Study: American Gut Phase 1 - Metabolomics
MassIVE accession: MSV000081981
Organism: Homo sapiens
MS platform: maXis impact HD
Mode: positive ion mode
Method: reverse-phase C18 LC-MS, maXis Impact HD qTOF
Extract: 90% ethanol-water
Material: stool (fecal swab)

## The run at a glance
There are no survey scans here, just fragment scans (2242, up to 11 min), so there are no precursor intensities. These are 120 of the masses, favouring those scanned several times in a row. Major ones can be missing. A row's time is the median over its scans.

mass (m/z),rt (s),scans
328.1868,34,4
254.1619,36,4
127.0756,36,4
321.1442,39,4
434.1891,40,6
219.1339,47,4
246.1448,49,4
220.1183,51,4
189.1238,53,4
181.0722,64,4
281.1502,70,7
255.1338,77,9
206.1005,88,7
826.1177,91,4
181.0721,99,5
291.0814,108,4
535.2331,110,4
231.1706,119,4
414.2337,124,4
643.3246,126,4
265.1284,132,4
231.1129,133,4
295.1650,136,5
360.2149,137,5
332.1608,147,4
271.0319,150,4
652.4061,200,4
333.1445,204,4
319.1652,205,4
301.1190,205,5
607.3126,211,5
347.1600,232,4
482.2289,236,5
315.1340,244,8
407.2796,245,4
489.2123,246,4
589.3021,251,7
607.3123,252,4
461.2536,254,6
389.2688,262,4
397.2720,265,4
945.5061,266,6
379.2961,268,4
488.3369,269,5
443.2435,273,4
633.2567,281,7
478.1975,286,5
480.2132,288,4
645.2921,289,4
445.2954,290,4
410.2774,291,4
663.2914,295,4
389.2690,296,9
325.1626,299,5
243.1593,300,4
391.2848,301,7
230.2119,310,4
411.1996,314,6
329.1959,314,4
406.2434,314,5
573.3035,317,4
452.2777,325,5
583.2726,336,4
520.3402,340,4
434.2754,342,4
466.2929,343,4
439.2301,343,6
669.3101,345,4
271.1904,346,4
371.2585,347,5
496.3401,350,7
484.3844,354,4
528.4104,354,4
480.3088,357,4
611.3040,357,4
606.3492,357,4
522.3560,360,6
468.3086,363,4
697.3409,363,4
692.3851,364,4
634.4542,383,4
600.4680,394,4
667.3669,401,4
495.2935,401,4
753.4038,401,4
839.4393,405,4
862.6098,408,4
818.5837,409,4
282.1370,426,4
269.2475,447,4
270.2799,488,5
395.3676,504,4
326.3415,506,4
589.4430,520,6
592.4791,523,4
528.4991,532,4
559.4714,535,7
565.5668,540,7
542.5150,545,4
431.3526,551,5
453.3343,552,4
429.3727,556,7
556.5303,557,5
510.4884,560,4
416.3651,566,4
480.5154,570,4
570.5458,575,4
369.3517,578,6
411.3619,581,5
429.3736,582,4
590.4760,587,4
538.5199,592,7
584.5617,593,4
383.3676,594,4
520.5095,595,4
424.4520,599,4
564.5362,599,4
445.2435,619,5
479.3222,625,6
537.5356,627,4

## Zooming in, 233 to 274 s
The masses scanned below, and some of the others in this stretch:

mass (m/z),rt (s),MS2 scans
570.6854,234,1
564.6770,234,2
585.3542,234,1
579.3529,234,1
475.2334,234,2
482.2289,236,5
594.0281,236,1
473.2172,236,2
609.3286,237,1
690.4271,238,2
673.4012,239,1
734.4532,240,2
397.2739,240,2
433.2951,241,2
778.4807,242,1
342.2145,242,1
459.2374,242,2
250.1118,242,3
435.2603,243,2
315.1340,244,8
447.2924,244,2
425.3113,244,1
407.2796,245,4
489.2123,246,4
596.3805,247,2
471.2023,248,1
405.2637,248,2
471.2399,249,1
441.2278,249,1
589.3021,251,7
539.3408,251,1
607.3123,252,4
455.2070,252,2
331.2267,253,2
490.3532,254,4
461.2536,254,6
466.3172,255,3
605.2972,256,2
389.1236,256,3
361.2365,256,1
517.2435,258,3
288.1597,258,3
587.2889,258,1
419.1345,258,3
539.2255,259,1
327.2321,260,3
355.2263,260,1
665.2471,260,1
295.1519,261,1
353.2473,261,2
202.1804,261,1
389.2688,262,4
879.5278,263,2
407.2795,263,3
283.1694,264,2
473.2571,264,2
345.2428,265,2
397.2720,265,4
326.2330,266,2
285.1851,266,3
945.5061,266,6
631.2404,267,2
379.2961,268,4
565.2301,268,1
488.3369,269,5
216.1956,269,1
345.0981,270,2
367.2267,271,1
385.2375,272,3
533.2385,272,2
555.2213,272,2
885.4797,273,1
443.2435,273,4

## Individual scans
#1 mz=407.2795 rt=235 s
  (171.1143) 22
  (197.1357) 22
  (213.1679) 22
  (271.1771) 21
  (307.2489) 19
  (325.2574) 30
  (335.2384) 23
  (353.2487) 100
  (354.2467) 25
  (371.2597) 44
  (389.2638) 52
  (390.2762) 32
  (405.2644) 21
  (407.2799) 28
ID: Ion formula C24H39O5+; adduct and structure open.

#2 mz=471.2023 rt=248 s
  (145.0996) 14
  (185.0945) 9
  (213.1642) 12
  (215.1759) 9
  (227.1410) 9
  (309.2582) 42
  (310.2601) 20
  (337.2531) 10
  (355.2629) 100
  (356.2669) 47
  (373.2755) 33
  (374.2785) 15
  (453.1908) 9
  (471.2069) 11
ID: No annotation.

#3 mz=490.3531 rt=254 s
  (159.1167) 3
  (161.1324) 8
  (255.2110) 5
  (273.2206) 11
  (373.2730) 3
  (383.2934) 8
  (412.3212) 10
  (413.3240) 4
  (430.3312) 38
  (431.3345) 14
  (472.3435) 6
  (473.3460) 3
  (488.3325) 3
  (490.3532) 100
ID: C29H48NO5+; most likely C29H47NO5 as [M+H]+. No structure assigned. Class: Steroids and steroid derivatives.
Candidates for C29H47NO5 [M+H]+, with the chance of each:
  CC(=O)OC1CC(CO)CNC12OC1CC3C4CCC5CC(O)CCC5(C)C4CCC3(C)C1C2C (in silico): 15%
  CC(=O)OC1CCC2(C)C(CCC3C2CCC2(C)C3CC3OC4(NCC(CO)CC4O)C(C)C32)C1 (in silico): 3%
  something else: 82%
Assigned peaks:
  m/z 490.3532 precursor
  m/z 472.3435 C29H46NO4+
  m/z 430.3312 C27H44NO3+
  m/z 412.3212 C27H42NO2+
  m/z 255.2110 C19H27+
  m/z 161.1324 C12H17+
  m/z 159.1167 C12H15+

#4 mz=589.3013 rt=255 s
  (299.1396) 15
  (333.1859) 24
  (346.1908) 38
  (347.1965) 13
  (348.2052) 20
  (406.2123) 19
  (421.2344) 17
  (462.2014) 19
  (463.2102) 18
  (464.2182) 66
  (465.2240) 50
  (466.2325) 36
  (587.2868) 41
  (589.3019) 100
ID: C33H41N4O6+; most likely C33H40N4O6 as [M+H]+. No structure assigned. Class: Tetrapyrroles and derivatives.
Candidates for C33H40N4O6 [M+H]+, with the chance of each:
  CC=C1C(=Cc2[nH]c(C=C3N=C(CC4NC(=O)C(CC)=C4C)C(C)=C3CCC(=O)O)c(CCC(=O)O)c2C)NC(=O)C1C (in silico): 11%
  something else: 89%
Assigned peaks:
  m/z 589.3019 precursor
  m/z 464.2182 C26H30N3O5+
  m/z 463.2102 C26H29N3O5+•
  m/z 421.2344 C22H33N2O6+
  m/z 406.2123 C24H28N3O3+
  m/z 348.2052 C19H28N2O4+•
  m/z 346.1908 C22H24N3O+
  m/z 333.1859 C23H25O2+
  m/z 299.1396 C17H19N2O3+

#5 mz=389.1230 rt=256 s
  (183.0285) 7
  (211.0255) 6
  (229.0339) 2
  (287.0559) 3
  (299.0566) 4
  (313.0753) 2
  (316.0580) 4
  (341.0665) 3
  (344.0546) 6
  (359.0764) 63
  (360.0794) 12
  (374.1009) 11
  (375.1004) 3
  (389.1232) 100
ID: C20H21O8+; most likely C20H20O8 as [M+H]+. No structure assigned. Class: Flavonoids.
Assigned peaks:
  m/z 389.1232 precursor
  m/z 374.1009 C19H18O8+•
  m/z 359.0764 C18H15O8+
  m/z 341.0665 C18H13O7+
  m/z 299.0566 C16H11O6+
  m/z 287.0559 C15H11O6+
  m/z 183.0285 C8H7O5+

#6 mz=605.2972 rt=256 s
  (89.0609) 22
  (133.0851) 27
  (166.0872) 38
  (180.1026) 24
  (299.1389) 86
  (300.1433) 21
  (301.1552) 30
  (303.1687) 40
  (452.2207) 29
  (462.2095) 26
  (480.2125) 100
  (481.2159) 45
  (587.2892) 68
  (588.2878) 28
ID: C33H41N4O7+; most likely C33H40N4O7 as [M+H]+. No structure assigned. Class: Tetrapyrroles and derivatives.
Assigned peaks:
  m/z 587.2892 C33H39N4O6+
  m/z 480.2125 C26H30N3O6+
  m/z 301.1552 C17H21N2O3+
  m/z 299.1389 C17H19N2O3+
  m/z 180.1026 C10H14NO2+
  m/z 166.0872 C9H12NO2+

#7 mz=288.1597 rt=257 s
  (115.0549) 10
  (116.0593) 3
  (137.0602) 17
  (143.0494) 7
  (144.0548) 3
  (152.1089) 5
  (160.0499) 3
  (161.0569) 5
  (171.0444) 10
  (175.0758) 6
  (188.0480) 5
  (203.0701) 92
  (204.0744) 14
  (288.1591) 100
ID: Ion formula C17H22NO3+; adduct and structure open. Class: Phenols.
Assigned peaks:
  m/z 288.1591 precursor
  m/z 203.0701 C12H11O3+
  m/z 175.0758 C11H11O2+
  m/z 171.0444 C11H7O2+
  m/z 143.0494 C10H7O+
  m/z 137.0602 C8H9O2+
  m/z 115.0549 C9H7+

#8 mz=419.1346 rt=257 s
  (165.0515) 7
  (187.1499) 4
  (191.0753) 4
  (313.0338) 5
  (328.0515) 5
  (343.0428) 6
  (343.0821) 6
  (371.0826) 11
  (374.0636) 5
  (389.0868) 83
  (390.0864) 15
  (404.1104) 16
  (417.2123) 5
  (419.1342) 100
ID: C21H23O9+; most likely C21H22O9 as [M+H]+. No structure assigned. Class: Flavonoids.
Candidates for C21H22O9 [M+H]+, with the chance of each:
  Natsudaidain, COc1ccc(-c2oc3c(OC)c(OC)c(OC)c(OC)c3c(=O)c2O)cc1OC: 7%
  Gardenin A, COc1cc(-c2cc(=O)c3c(O)c(OC)c(OC)c(OC)c3o2)cc(OC)c1OC: 4%
  8-Hydroxy-3,5,7,3',4',5'-hexamethoxyflavone, COc1cc(-c2oc3c(O)c(OC)cc(OC)c3c(=O)c2OC)cc(OC)c1OC: 4%
  something else: 85%
Assigned peaks:
  m/z 419.1342 precursor
  m/z 404.1104 C20H20O9+•
  m/z 389.0868 C19H17O9+
  m/z 343.0821 C18H15O7+

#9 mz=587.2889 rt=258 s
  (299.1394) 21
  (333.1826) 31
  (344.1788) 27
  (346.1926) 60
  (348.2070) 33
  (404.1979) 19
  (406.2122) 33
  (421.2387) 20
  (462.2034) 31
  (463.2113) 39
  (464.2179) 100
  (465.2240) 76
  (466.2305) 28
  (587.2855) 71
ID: C33H39N4O6+; most likely C33H38N4O6 as [M+H]+. No structure assigned. Class: Tetrapyrroles and derivatives.
Assigned peaks:
  m/z 587.2855 precursor
  m/z 464.2179 C26H30N3O5+
  m/z 462.2034 C26H28N3O5+
  m/z 406.2122 C24H28N3O3+
  m/z 404.1979 C24H26N3O3+
  m/z 348.2070 C22H26N3O+
  m/z 346.1926 C22H24N3O+
  m/z 344.1788 C24H24O2+•
  m/z 333.1826 C18H25N2O4+
  m/z 299.1394 C17H19N2O3+

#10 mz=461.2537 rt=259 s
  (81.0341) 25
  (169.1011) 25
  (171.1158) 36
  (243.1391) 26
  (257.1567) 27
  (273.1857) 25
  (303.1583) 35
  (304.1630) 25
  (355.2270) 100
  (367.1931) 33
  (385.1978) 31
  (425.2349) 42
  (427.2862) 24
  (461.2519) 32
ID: C26H37O7+; most likely C26H36O7 as [M+H]+. No structure assigned.
Assigned peaks:
  m/z 461.2519 precursor
  m/z 425.2349 C26H33O5+
  m/z 355.2270 C23H31O3+
  m/z 273.1857 C18H25O2+
  m/z 243.1391 C16H19O2+
  m/z 169.1011 C13H13+
  m/z 81.0341 C5H5O+

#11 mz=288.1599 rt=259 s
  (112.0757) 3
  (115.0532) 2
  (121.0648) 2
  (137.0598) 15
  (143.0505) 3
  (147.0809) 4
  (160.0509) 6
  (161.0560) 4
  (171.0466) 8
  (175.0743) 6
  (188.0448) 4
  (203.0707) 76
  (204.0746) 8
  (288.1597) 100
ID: Ion formula C17H22NO3+; adduct and structure open. This scan alone may not settle the call.
Assigned peaks:
  m/z 288.1597 precursor
  m/z 203.0707 C12H11O3+
  m/z 147.0809 C10H11O+
  m/z 137.0598 C8H9O2+

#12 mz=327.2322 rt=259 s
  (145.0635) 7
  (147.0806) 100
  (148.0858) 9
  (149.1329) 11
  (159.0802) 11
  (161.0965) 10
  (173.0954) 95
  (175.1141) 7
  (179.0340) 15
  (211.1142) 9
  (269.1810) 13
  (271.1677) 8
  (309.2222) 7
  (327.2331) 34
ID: C22H31O2+; most likely C22H30O2 as [M+H]+. No structure assigned.
Candidates, with the chance of each:
  COc1ccc2c(c1)CCC1C2CCC2(C)C(O)C3(C)CCC12C3 as [M+H]+: 19%
  COc1ccc2c(c1)CCC1C2CCC2(C)C(O)CC3CCCC312 as [M+H]+: 11%
  CCCC1(O)CC2C3CCc4cc(OC)ccc4C3CCC2(C)C1O as [M+H-H2O]+: 6%
  COc1ccc2c(c1)CCC1C2CCC2(C)C(=O)C(C)(C)CCC12 as [M+H]+: 4%
  CCc1cc2c(cc1O)CCC1C2CCC2(C)C(C(C)=O)CCC12 as [M+H]+: 4%
  something else: 56%
Assigned peaks:
  m/z 327.2331 precursor
  m/z 309.2222 C22H29O+
  m/z 161.0965 C11H13O+
  m/z 159.0802 C11H11O+
  m/z 149.1329 C11H17+
  m/z 147.0806 C10H11O+

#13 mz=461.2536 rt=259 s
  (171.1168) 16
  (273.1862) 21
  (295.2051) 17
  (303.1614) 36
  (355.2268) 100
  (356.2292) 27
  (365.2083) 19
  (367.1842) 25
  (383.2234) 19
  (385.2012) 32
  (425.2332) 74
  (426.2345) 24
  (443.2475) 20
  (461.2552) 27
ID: C26H37O7+; most likely C26H36O7 as [M+H]+. No structure assigned.
Assigned peaks:
  m/z 461.2552 precursor
  m/z 425.2332 C26H33O5+
  m/z 385.2012 C23H29O5+
  m/z 383.2234 C24H31O4+
  m/z 355.2268 C23H31O3+
  m/z 273.1862 C18H25O2+
  m/z 171.1168 C13H15+

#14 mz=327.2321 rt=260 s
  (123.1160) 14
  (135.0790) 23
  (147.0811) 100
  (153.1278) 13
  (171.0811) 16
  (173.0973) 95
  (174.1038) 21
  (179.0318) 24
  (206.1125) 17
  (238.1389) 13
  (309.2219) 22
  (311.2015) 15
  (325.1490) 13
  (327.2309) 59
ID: C22H31O2+; most likely C22H30O2 as [M+H]+. No structure assigned.
Candidates for C22H30O2 [M+H]+, with the chance of each:
  COc1ccc2c(c1)CCC1C2CCC2(C)C(O)C3(C)CCC12C3: 15%
  COc1ccc2c(c1)CCC1C2CCC2(C)C(=O)C(C)(C)CCC12: 9%
  CCC1(C)CC(=O)C2(C)CCC3c4ccc(OC)cc4CCC3C12: 8%
  COc1ccc2c(c1)CCC1C2CCC2(C)C(=O)CC(C(C)C)C12: 5%
  something else: 63%
Assigned peaks:
  m/z 327.2309 precursor
  m/z 311.2015 C21H27O2+
  m/z 309.2219 C22H29O+
  m/z 174.1038 C12H14O+•
  m/z 173.0973 C12H13O+
  m/z 171.0811 C12H11O+
  m/z 153.1278 C10H17O+
  m/z 147.0811 C10H11O+

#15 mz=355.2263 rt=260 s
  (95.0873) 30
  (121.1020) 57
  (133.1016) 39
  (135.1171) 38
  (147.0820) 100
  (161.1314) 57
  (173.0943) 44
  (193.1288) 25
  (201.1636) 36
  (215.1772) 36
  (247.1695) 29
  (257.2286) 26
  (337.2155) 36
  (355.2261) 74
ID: Ion formula probably C23H31O3+.

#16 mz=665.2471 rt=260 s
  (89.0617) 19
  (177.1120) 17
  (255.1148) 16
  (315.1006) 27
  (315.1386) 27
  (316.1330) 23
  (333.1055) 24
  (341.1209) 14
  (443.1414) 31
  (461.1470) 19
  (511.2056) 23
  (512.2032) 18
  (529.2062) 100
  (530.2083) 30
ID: Unassigned.

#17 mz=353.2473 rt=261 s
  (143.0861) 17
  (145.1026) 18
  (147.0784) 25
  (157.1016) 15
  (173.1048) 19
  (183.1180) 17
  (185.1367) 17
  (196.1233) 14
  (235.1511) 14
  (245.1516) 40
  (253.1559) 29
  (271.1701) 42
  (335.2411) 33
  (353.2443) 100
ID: By mass alone: 157.1016 C12H13+, 143.0861 C11H11+.

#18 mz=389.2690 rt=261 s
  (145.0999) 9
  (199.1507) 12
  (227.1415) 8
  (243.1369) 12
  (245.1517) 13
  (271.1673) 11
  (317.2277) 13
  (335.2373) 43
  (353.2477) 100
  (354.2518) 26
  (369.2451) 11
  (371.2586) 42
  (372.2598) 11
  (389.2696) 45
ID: Ion formula C24H37O4+; adduct and structure open. Class: Steroids and steroid derivatives. This scan alone may not settle the call.
Candidates, with the chance of each:
  3,12-Diketocholanic acid, CC(CCC(=O)O)C1CCC2C3CCC4CC(=O)CCC4(C)C3CC(=O)C12C as [M+H]+: 22%
  3beta,7alpha,12alpha-Trihydroxychol-5-en-24-oic Acid, CC(CCC(=O)O)C1CCC2C3C(O)C=C4CC(O)CCC4(C)C3CC(O)C12C as [M+H-H2O]+: 3%
  something else: 75%
Assigned peaks:
  m/z 389.2696 precursor
  m/z 371.2586 C24H35O3+
  m/z 353.2477 C24H33O2+
  m/z 335.2373 C24H31O+
  m/z 317.2277 C24H29+

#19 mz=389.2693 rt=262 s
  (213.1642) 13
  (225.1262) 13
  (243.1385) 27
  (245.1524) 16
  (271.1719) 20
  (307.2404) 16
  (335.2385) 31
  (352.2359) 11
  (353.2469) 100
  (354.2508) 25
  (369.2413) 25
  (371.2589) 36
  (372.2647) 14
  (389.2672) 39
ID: C24H37O4+; most likely C24H36O4 as [M+H]+. No structure assigned.

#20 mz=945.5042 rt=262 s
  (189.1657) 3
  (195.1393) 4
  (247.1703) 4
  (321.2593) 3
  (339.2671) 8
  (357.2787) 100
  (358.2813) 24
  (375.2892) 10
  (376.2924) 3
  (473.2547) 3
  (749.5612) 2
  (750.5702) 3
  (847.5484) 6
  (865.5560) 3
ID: Ion formula C48H81O14S2+; adduct and structure open. Class: Steroids and steroid derivatives.
Candidates for C24H40O7S [2M+H]+, with the chance of each:
  Ursodeoxycholic acid 3-sulfate, CC(CCC(=O)O)C1CCC2C3C(O)CC4CC(OS(=O)(=O)O)CCC4(C)C3CCC12C: 13%
  CC(CCC(=O)O)C1CCC2C3CCC4CC(OS(=O)(=O)O)CCC4(C)C3CC(O)C12C: 12%
  deoxycholic acid 12-sulfate, CC(CCC(=O)O)C1CCC2C3CCC4CC(O)CCC4(C)C3CC(OS(=O)(=O)O)C12C: 6%
  Chenodeoxycholic acid sulfate, CC(CCC(=O)O)C1CCC2C3C(OS(=O)(=O)O)CC4CC(O)CCC4(C)C3CCC12C: 4%
  something else: 65%
Assigned peaks:
  m/z 375.2892 C24H39O3+
  m/z 357.2787 C24H37O2+
  m/z 195.1393 C12H19O2+

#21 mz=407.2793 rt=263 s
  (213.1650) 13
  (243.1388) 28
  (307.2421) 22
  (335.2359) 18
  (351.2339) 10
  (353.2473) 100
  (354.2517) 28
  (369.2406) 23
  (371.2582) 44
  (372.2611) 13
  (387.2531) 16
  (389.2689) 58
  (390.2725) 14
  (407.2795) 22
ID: Level 3: C24H38O5 | [M+H]+ | 3-alpha-7-beta-12-keto or isomer | CC(CCC(=O)O)C1CCC2C3C(O)CC4CC(O)CCC4(C)C3CC(=O)C12C. Compound class: Lipids and lipid-like molecules / Steroids and steroid derivatives.
Assigned peaks:
  m/z 407.2795 precursor
  m/z 389.2689 C24H37O4+
  m/z 371.2582 C24H35O3+
  m/z 353.2473 C24H33O2+
  m/z 307.2421 C23H31+
  m/z 213.1650 C16H21+

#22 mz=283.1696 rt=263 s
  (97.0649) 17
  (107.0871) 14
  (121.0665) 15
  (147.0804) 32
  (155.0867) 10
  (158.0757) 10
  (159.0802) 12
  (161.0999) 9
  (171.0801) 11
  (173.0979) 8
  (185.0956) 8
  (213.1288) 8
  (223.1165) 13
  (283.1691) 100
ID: Ion formula C19H23O2+; adduct and structure open.

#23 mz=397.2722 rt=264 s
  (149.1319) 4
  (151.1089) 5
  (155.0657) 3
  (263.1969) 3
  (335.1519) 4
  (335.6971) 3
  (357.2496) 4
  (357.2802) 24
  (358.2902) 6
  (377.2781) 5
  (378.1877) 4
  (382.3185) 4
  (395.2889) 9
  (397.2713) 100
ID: Ion formula probably C24H38NaO3+. This scan alone may not settle the call.

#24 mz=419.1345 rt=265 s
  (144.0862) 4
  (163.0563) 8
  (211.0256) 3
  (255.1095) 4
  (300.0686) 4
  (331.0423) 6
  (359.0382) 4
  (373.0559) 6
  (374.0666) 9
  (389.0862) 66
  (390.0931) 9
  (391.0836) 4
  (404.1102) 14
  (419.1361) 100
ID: C21H23O9+; most likely C21H22O9 as [M+H]+. No structure assigned. Class: Flavonoids.
Assigned peaks:
  m/z 419.1361 precursor
  m/z 404.1102 C20H20O9+•
  m/z 389.0862 C19H17O9+

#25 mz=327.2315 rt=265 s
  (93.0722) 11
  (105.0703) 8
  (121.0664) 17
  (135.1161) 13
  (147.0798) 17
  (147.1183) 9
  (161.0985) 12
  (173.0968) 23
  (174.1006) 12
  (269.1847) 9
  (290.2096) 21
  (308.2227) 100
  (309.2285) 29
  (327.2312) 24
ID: Ion formula probably C22H31O2+. Much of the strong signal is not assigned to this ion.

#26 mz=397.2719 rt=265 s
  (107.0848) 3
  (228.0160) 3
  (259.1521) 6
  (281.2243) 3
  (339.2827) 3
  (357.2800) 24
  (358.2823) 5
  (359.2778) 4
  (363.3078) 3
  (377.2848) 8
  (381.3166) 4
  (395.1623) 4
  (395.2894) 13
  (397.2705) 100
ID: Ion formula probably C24H38NaO3+. This scan alone may not settle the call.

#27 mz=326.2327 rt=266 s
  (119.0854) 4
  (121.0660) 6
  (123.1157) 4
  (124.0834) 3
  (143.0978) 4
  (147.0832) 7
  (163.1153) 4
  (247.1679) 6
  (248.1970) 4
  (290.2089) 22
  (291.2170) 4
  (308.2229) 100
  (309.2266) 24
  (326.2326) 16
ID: Ion formula C18H32NO4+; adduct and structure open. This scan alone may not settle the call.
Assigned peaks:
  m/z 326.2326 precursor
  m/z 308.2229 C18H30NO3+
  m/z 121.0660 C8H9O+

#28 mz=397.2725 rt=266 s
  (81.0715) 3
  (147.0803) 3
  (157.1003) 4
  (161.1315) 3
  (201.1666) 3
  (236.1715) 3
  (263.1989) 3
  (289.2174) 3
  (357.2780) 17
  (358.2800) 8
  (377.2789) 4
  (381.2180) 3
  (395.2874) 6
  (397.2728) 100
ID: Ion formula probably C24H38NaO3+. This scan alone may not settle the call.

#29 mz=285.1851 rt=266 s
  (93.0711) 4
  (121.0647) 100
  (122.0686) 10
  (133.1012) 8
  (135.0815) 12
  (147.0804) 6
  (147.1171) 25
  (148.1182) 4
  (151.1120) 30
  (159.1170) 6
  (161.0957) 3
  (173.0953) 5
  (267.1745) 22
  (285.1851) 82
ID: [M+H]+ of C19H24O2, probably Androsta-1,4-Dien-3,17-Dione, CC12C=CC(=O)C=C1CCC1C2CCC2(C)C(=O)CCC12. Class: Steroids and steroid derivatives.
Candidates for C19H24O2 [M+H]+, with the chance of each:
  Androsta-1,4-Dien-3,17-Dione, CC12C=CC(=O)C=C1CCC1C2CCC2(C)C(=O)CCC12: 76%
  CC12CCC3C(CCC4=CC(=O)C=CC43C)C1CC(=O)C2: 10%
  something else: 14%
Assigned peaks:
  m/z 285.1851 precursor
  m/z 267.1745 C19H23O+
  m/z 159.1170 C12H15+
  m/z 151.1120 C10H15O+
  m/z 147.1171 C11H15+
  m/z 147.0804 C10H11O+
  m/z 135.0815 C9H11O+
  m/z 133.1012 C10H13+
  m/z 121.0647 C8H9O+

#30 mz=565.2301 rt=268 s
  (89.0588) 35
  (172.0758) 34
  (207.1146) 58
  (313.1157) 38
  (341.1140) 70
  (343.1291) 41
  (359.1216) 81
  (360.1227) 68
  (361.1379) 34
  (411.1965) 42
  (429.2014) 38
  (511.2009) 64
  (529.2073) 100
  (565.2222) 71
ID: Mass differences fit 3 H2O to 511.2009.

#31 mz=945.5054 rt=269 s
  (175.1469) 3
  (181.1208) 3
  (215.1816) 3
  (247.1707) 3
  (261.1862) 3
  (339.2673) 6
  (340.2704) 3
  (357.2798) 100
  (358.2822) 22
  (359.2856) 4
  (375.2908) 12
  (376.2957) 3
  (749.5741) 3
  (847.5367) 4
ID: Ion formula C48H81O14S2+; adduct and structure open. Class: Steroids and steroid derivatives.
Candidates for C24H40O7S [2M+H]+, with the chance of each:
  Ursodeoxycholic acid 3-sulfate, CC(CCC(=O)O)C1CCC2C3C(O)CC4CC(OS(=O)(=O)O)CCC4(C)C3CCC12C: 13%
  CC(CCC(=O)O)C1CCC2C3CCC4CC(OS(=O)(=O)O)CCC4(C)C3CC(O)C12C: 12%
  deoxycholic acid 12-sulfate, CC(CCC(=O)O)C1CCC2C3CCC4CC(O)CCC4(C)C3CC(OS(=O)(=O)O)C12C: 6%
  Chenodeoxycholic acid sulfate, CC(CCC(=O)O)C1CCC2C3C(OS(=O)(=O)O)CC4CC(O)CCC4(C)C3CCC12C: 4%
  something else: 65%
Assigned peaks:
  m/z 375.2908 C24H39O3+
  m/z 357.2798 C24H37O2+

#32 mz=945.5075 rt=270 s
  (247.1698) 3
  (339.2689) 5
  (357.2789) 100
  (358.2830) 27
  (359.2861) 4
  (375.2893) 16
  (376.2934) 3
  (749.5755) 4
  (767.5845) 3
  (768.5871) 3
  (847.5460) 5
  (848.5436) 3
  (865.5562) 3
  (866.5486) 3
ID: Ion formula C48H81O14S2+; adduct and structure open. Class: Steroids and steroid derivatives.
Candidates for C24H40O7S [2M+H]+, with the chance of each:
  Ursodeoxycholic acid 3-sulfate, CC(CCC(=O)O)C1CCC2C3C(O)CC4CC(OS(=O)(=O)O)CCC4(C)C3CCC12C: 13%
  CC(CCC(=O)O)C1CCC2C3CCC4CC(OS(=O)(=O)O)CCC4(C)C3CC(O)C12C: 12%
  deoxycholic acid 12-sulfate, CC(CCC(=O)O)C1CCC2C3CCC4CC(O)CCC4(C)C3CC(OS(=O)(=O)O)C12C: 6%
  Chenodeoxycholic acid sulfate, CC(CCC(=O)O)C1CCC2C3C(OS(=O)(=O)O)CC4CC(O)CCC4(C)C3CCC12C: 4%
  something else: 65%
Assigned peaks:
  m/z 375.2893 C24H39O3+
  m/z 357.2789 C24H37O2+
  m/z 339.2689 C24H35O+

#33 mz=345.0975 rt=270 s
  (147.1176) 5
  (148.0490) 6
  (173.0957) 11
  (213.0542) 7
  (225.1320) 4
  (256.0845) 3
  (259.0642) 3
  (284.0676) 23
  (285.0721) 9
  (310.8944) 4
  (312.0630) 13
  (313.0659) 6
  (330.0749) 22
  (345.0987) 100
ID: Ion formula C18H17O7+; adduct and structure open.

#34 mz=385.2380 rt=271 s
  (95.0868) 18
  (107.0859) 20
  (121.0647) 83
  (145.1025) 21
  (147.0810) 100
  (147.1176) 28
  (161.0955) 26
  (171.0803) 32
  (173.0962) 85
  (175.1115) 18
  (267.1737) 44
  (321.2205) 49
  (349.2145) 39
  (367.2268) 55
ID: Ion formula C24H33O4+; adduct and structure open. Class: Steroids and steroid derivatives.
Assigned peaks:
  m/z 367.2268 C24H31O3+
  m/z 175.1115 C12H15O+
  m/z 173.0962 C12H13O+
  m/z 171.0803 C12H11O+
  m/z 161.0955 C11H13O+
  m/z 147.1176 C11H15+
  m/z 147.0810 C10H11O+
  m/z 145.1025 C11H13+
  m/z 121.0647 C8H9O+
  m/z 107.0859 C8H11+

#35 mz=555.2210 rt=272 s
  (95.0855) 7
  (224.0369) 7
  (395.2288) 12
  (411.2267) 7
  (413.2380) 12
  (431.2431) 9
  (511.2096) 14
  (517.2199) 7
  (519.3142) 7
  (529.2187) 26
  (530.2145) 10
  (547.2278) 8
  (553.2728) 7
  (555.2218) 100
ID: By mass alone: 95.0855 C7H11+.

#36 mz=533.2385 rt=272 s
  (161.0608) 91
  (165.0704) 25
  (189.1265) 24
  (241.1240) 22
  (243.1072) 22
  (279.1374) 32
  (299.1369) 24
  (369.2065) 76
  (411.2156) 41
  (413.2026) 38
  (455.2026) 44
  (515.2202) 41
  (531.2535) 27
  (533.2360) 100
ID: No confident match or formula.

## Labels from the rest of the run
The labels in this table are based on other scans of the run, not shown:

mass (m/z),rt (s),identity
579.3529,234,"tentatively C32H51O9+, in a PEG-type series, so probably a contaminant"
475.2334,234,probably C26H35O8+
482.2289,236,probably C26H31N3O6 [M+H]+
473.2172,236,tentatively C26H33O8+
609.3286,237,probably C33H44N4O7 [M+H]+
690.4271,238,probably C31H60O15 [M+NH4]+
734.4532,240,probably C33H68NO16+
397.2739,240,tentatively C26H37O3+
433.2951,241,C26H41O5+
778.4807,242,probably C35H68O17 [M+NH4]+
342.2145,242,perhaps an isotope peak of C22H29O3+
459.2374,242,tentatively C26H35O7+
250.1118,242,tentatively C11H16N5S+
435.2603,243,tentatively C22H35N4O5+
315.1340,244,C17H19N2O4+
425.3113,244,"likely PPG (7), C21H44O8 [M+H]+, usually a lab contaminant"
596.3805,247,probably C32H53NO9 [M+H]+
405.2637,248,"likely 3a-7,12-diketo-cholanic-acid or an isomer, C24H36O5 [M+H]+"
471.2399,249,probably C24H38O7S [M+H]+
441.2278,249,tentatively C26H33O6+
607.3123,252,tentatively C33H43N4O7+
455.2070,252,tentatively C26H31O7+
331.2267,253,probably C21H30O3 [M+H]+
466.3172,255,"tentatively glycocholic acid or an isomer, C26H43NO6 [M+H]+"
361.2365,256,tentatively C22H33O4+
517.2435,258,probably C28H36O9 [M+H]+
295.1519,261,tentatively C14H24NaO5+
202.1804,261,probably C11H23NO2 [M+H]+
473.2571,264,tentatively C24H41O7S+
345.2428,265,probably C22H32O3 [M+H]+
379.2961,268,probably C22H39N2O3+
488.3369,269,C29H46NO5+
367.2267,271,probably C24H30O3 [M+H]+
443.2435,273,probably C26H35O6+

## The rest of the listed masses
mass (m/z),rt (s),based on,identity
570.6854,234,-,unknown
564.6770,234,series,"probably a PEG-type polymer or detergent, in a series 44.026 Da apart in neutral mass"
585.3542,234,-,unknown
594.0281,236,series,"probably a PEG-type polymer or detergent, in a series 44.026 Da apart in neutral mass"
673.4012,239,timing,probably [M+H]+ of the molecule that gives 690.4271 (C31H60O15)
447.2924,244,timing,"probably [M+Na]+ of the molecule that gives 425.3113 (likely PPG (7)), usually a lab contaminant"
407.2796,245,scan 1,probably C24H39O5+
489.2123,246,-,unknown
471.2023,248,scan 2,unknown
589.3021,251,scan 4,probably C33H40N4O6 [M+H]+
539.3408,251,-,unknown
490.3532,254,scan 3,probably C29H47NO5 [M+H]+
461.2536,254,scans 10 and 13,probably C26H36O7 [M+H]+
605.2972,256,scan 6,probably C33H40N4O7 [M+H]+
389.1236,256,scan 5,probably C20H20O8 [M+H]+
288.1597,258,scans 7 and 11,C17H22NO3+
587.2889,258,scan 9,probably C33H38N4O6 [M+H]+
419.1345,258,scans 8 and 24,probably C21H22O9 [M+H]+
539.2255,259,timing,probably [M+Na]+ of the molecule that gives 517.2435 (C28H36O9)
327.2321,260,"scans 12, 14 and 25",probably C22H30O2 [M+H]+
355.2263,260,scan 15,tentatively C23H31O3+
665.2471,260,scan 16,unknown
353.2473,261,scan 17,unknown
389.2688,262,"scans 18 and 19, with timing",probably [M+H-H2O]+ of the molecule that gives 407.2795 (tentatively 3-alpha-7-beta-12-keto or an isomer)
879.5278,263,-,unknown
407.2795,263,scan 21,"tentatively 3-alpha-7-beta-12-keto or an isomer, C24H38O5 [M+H]+"
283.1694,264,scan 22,probably C19H23O2+
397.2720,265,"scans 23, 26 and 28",tentatively C24H38NaO3+
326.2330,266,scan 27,probably C18H32NO4+
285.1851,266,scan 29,"likely Androsta-1,4-Dien-3,17-Dione, C19H24O2 [M+H]+"
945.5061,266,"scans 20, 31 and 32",C48H81O14S2+
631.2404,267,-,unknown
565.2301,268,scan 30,unknown
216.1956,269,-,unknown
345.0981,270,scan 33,probably C18H17O7+
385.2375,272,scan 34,C24H33O4+
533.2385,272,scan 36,unknown
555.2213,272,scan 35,unknown
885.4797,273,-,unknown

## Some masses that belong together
- At 238 s, 2 masses probably come from one molecule, C31H60O15: 690.4271 [M+NH4]+ and 673.4012 [M+H]+.
- At 244 s, 2 masses probably come from one molecule, likely PPG (7) (C21H44O8), usually a lab contaminant: 425.3113 [M+H]+ and 447.2924 [M+Na]+.
- At 258 s, 2 masses probably come from one molecule, C28H36O9: 517.2435 [M+H]+ and 539.2255 [M+Na]+.
- At 263 s, 2 masses probably come from one molecule, tentatively 3-alpha-7-beta-12-keto or an isomer (C24H38O5): 407.2795 [M+H]+ and 389.2688 [M+H-H2O]+.